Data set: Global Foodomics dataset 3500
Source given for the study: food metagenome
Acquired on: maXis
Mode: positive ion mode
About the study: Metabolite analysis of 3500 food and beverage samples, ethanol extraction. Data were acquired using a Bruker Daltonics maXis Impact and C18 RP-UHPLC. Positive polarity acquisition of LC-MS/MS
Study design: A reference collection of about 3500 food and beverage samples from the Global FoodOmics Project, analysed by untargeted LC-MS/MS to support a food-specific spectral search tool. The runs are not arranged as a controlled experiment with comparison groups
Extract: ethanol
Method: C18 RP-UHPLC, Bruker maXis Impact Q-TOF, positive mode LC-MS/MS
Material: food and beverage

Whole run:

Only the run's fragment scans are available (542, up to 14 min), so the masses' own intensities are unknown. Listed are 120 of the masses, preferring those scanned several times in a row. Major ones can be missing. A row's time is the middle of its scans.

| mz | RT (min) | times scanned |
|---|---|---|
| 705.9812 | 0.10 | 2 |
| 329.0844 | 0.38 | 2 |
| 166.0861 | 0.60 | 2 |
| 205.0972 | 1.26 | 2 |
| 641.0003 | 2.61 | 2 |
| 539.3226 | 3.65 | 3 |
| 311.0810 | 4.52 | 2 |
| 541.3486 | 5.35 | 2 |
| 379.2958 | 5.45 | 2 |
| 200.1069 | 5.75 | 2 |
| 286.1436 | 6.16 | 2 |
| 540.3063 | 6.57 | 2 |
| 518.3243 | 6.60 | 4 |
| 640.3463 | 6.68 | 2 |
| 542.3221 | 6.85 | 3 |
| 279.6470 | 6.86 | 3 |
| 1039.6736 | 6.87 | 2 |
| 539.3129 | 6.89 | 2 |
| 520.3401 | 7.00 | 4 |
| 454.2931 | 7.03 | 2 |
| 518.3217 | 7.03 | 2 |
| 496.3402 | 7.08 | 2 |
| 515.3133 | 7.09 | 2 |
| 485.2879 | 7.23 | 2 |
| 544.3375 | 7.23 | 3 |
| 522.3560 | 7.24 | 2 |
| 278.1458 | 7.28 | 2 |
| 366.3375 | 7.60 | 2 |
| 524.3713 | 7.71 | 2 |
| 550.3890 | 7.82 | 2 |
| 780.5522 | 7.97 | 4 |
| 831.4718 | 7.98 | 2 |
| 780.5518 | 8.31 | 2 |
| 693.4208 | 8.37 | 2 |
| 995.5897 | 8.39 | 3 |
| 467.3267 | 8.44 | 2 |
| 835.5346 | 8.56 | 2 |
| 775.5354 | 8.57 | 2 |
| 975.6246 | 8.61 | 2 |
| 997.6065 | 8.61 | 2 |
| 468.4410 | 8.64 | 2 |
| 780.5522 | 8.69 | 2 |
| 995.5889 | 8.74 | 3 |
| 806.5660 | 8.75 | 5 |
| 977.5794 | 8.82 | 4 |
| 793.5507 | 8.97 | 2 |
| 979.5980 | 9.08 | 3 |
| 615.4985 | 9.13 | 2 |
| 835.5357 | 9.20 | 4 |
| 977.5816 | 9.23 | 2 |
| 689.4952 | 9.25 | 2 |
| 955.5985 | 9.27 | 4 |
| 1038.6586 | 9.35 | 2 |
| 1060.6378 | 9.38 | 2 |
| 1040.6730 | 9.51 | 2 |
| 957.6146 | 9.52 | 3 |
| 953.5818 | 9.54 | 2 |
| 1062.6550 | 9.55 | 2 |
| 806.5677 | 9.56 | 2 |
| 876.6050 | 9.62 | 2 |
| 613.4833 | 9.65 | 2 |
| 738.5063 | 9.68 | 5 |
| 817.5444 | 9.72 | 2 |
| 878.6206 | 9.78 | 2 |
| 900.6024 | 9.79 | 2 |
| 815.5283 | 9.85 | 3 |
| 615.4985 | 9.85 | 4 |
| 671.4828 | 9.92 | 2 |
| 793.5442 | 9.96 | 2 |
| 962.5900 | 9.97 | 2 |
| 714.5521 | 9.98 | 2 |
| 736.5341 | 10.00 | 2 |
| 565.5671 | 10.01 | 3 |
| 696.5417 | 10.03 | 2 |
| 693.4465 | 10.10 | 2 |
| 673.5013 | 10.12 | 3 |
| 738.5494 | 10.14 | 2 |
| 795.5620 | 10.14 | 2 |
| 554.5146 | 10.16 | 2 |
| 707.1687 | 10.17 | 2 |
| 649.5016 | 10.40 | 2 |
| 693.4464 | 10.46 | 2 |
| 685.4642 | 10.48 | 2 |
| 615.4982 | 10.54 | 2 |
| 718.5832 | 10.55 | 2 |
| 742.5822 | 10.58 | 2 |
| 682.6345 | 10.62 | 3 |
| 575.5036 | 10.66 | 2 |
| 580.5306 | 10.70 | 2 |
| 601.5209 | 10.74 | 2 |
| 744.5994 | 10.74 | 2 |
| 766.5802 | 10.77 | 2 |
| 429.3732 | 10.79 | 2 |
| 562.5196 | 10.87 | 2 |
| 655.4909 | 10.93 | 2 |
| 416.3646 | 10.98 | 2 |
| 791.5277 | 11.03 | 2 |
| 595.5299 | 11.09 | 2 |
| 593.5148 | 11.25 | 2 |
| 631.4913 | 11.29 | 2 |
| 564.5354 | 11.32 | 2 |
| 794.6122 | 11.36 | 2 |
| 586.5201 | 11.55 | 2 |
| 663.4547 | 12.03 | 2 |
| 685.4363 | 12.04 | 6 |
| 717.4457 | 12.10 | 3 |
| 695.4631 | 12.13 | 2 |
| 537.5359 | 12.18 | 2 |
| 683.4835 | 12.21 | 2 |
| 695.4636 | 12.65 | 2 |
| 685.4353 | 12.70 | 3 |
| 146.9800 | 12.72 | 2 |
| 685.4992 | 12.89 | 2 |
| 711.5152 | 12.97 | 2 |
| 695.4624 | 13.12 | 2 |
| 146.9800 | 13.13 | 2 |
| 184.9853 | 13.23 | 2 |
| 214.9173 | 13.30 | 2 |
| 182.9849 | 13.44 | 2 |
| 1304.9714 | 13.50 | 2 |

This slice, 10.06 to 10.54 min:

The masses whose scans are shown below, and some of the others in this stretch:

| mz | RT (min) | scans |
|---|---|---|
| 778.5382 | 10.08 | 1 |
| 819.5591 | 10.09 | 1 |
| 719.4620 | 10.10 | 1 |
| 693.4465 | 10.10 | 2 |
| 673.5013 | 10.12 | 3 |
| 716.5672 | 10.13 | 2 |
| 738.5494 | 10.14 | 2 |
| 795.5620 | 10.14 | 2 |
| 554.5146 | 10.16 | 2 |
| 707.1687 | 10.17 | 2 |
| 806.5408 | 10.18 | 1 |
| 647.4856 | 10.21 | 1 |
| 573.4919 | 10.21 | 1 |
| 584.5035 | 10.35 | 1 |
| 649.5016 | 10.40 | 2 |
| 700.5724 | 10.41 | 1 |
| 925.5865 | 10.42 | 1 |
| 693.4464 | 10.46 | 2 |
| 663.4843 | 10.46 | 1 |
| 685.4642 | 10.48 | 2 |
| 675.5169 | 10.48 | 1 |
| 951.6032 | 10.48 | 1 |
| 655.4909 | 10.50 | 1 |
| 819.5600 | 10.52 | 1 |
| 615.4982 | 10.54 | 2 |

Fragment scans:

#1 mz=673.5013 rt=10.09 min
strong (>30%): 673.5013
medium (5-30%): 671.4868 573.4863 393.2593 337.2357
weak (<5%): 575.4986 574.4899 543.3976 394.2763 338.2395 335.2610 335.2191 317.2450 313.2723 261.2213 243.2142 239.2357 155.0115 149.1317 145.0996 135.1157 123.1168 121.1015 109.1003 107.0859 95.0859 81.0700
Best ion formula, uncertain: C39H70NaO7+.
Annotated peaks:
  673.5013 C39H70NaO7+ precursor
  575.4986 C35H68NaO4+ (loss of C4H2O3)
  393.2593 C21H38NaO5+
  335.2191 C18H32NaO4+
  317.2450 C19H34NaO2+
  313.2723 C19H37O3+
  261.2213 C18H29O+
  239.2357 C16H31O+
  149.1317 C11H17+
  135.1157 C10H15+
  123.1168 C9H15+
  121.1015 C9H13+
  109.1003 C8H13+
  107.0859 C8H11+
  95.0859 C7H11+
  81.0700 C6H9+

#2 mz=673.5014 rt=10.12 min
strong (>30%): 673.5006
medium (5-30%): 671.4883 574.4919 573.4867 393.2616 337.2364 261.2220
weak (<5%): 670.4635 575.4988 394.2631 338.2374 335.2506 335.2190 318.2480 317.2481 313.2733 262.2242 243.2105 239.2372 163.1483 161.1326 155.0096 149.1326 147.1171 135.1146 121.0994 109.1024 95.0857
Best ion formula, uncertain: C39H70NaO7+. This scan alone may not settle the call.
Annotated peaks:
  673.5006 C39H70NaO7+ precursor
  575.4988 C35H68NaO4+ (loss of C4H2O3)
  337.2364 C20H33O4+
  335.2190 C18H32NaO4+
  317.2481 C21H33O2+
  313.2733 C19H37O3+
  261.2220 C18H29O+
  243.2105 C18H27+
  239.2372 C16H31O+
  163.1483 C12H19+
  161.1326 C12H17+
  149.1326 C11H17+
  147.1171 C11H15+
  95.0857 C7H11+

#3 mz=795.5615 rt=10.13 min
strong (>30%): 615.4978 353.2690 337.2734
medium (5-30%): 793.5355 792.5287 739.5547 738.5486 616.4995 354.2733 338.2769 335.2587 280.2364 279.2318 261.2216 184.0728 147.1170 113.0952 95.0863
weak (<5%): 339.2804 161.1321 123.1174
Neutral losses: C6H12O6 to 615.4978. Small ions: 147.1170 C11H15+. No formula scored well. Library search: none.

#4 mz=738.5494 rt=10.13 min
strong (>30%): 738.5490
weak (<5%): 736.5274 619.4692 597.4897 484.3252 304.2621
Best ion formula, uncertain: C40H77NNaO9+. This ion alone may not settle the call.
Annotated peaks:
  738.5490 C40H77NNaO9+ precursor
  597.4897 C39H65O4+

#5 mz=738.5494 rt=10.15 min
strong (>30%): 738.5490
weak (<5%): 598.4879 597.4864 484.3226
Best ion formula, uncertain: C40H77NNaO9+. This ion alone may not settle the call.
Annotated peaks:
  738.5490 C40H77NNaO9+ precursor
  484.3226 C24H47NNaO7+

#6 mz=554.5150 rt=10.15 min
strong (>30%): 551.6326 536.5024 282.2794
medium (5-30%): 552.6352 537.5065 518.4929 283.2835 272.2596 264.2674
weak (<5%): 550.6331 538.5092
The ion is C34H68NO4+.

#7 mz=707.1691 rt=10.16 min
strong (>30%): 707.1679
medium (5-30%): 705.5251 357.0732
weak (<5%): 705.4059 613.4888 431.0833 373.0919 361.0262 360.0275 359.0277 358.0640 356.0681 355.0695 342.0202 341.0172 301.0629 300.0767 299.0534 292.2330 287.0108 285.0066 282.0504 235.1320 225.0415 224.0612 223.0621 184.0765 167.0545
Likely siloxane background ion. This scan alone may not settle the call.

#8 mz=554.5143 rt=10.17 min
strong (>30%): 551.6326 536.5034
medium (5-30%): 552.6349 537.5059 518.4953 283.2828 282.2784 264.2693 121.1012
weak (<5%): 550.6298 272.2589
The ion is C34H68NO4+. Some main peaks are unassigned, so the spectrum may be mixed.

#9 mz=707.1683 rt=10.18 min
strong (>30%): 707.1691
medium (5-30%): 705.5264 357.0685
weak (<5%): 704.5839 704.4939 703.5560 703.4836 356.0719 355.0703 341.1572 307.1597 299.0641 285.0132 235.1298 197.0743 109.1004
Likely siloxane background ion. This scan alone may not settle the call.

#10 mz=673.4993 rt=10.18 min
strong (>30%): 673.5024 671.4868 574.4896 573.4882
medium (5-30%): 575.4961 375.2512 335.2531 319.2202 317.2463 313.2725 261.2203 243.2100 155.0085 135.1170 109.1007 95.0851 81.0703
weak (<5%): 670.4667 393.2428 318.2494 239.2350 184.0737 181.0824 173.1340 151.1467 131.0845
Best ion formula, uncertain: C39H70NaO7+. This scan alone may not settle the call.

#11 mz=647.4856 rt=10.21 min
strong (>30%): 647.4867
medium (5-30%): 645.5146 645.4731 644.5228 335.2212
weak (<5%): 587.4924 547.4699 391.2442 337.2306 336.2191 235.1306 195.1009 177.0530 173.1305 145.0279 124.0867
Best ion formula, uncertain: C37H68NaO7+. This scan alone may not settle the call.

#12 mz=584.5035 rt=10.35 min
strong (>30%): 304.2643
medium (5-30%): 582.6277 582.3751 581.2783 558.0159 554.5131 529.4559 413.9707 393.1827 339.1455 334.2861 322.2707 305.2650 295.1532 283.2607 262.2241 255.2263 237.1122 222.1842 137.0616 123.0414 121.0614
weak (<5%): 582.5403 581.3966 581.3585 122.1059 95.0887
C38H66NO3+; most likely C38H65NO3 as [M+H]+. No structure assigned. This scan alone may not settle the call.
Annotated peaks:
  304.2643 C20H34NO+
  222.1842 C14H24NO+

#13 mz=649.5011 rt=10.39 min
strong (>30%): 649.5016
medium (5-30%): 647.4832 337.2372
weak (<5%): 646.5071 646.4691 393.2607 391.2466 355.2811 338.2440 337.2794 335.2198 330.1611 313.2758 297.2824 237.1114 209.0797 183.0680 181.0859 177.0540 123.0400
Best ion formula, uncertain: C37H70NaO7+.

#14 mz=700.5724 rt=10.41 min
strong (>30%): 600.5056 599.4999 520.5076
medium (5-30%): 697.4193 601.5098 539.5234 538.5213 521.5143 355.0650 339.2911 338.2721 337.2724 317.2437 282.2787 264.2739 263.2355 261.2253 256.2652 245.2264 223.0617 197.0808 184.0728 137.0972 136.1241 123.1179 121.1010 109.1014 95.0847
C40H78NO8+; most likely C40H77NO8 as [M+H]+. No structure assigned.
Annotated peaks:
  599.4999 C39H67O4+
  520.5076 C34H66NO2+ (loss of C6H12O6)
  337.2724 C21H37O3+
  282.2787 C18H36NO+
  263.2355 C18H31O+
  245.2264 C18H29+
  197.0808 C10H13O4+
  121.1010 C9H13+
  109.1014 C8H13+
  95.0847 C7H11+

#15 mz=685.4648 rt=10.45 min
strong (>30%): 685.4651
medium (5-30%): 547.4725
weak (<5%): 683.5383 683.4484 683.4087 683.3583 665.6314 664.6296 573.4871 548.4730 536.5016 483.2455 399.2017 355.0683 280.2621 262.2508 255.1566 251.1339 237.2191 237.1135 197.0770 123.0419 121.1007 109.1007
The ion is C39H66NaO8+. This ion alone may not settle the call.

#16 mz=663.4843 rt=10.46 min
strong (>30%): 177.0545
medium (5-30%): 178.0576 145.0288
The ion is C39H67O8+. Class: Cinnamic acids and derivatives.
Annotated peaks:
  177.0545 C10H9O3+
  145.0288 C9H5O2+

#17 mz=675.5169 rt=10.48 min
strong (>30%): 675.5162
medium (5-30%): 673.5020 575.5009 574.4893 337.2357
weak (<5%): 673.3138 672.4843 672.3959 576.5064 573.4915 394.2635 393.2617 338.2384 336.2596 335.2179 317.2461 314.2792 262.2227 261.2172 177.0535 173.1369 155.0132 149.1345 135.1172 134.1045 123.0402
Best ion formula, uncertain: C39H72NaO7+. This scan alone may not settle the call.

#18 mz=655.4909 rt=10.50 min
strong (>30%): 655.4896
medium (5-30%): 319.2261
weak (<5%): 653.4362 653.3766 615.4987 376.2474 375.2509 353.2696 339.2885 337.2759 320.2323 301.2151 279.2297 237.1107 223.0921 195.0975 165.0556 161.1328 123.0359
Best ion formula, uncertain: C39H68NaO6+.
Annotated peaks:
  655.4896 C39H68NaO6+ precursor
  615.4987 C39H67O5+ (loss of HNaO)
  353.2696 C21H37O4+
  339.2885 C21H39O3+
  319.2261 C20H31O3+
  301.2151 C20H29O2+
  279.2297 C16H32NaO2+
  161.1328 C12H17+

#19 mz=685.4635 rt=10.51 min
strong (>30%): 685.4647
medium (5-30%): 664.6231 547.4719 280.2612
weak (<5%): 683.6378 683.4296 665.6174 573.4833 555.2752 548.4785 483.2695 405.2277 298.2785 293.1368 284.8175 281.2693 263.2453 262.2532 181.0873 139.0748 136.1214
The ion is C39H66NaO8+. This ion alone may not settle the call.

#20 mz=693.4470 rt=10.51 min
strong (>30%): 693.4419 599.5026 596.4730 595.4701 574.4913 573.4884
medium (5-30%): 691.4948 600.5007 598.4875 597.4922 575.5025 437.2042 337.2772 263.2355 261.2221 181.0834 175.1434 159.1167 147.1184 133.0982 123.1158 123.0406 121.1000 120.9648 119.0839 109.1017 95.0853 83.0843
The ion is C37H67NaO8P+. This ion alone may not settle the call.

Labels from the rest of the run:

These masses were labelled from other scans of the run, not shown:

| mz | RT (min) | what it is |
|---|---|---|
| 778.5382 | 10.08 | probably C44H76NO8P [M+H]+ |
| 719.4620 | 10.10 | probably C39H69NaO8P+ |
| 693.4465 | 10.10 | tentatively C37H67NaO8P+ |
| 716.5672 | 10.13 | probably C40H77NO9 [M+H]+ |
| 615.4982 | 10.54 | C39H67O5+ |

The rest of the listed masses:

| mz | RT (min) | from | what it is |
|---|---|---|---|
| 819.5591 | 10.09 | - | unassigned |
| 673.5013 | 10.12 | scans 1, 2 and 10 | tentatively C39H70NaO7+ |
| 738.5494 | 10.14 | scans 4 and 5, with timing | probably [M+Na]+ of the molecule that gives 716.5672 (C40H77NO9) |
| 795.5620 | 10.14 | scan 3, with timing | probably [M+NH4]+ of the molecule that gives 778.5382 (C44H76NO8P) |
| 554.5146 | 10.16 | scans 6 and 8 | probably C34H68NO4+ |
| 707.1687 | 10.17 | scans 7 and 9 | probably a siloxane background ion |
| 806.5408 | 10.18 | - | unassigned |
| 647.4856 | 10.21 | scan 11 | tentatively C37H68NaO7+ |
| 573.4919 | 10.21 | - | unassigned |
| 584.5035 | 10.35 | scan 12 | probably C38H65NO3 [M+H]+ |
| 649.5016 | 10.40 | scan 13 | tentatively C37H70NaO7+ |
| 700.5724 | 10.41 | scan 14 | probably C40H77NO8 [M+H]+ |
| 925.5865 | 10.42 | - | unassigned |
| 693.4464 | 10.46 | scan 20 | probably C37H67NaO8P+ |
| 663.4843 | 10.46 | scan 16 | C39H67O8+ |
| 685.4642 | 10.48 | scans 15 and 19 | probably C39H66NaO8+ |
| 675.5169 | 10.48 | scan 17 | tentatively C39H72NaO7+ |
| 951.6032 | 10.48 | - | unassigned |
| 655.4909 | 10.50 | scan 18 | tentatively C39H68NaO6+ |
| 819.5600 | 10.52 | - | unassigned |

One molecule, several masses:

- At 10.08 min, 2 masses probably come from one molecule, C44H76NO8P: 778.5382 [M+H]+ and 795.5620 [M+NH4]+.
- At 10.13 min, 2 masses probably come from one molecule, C40H77NO9: 716.5672 [M+H]+ and 738.5494 [M+Na]+.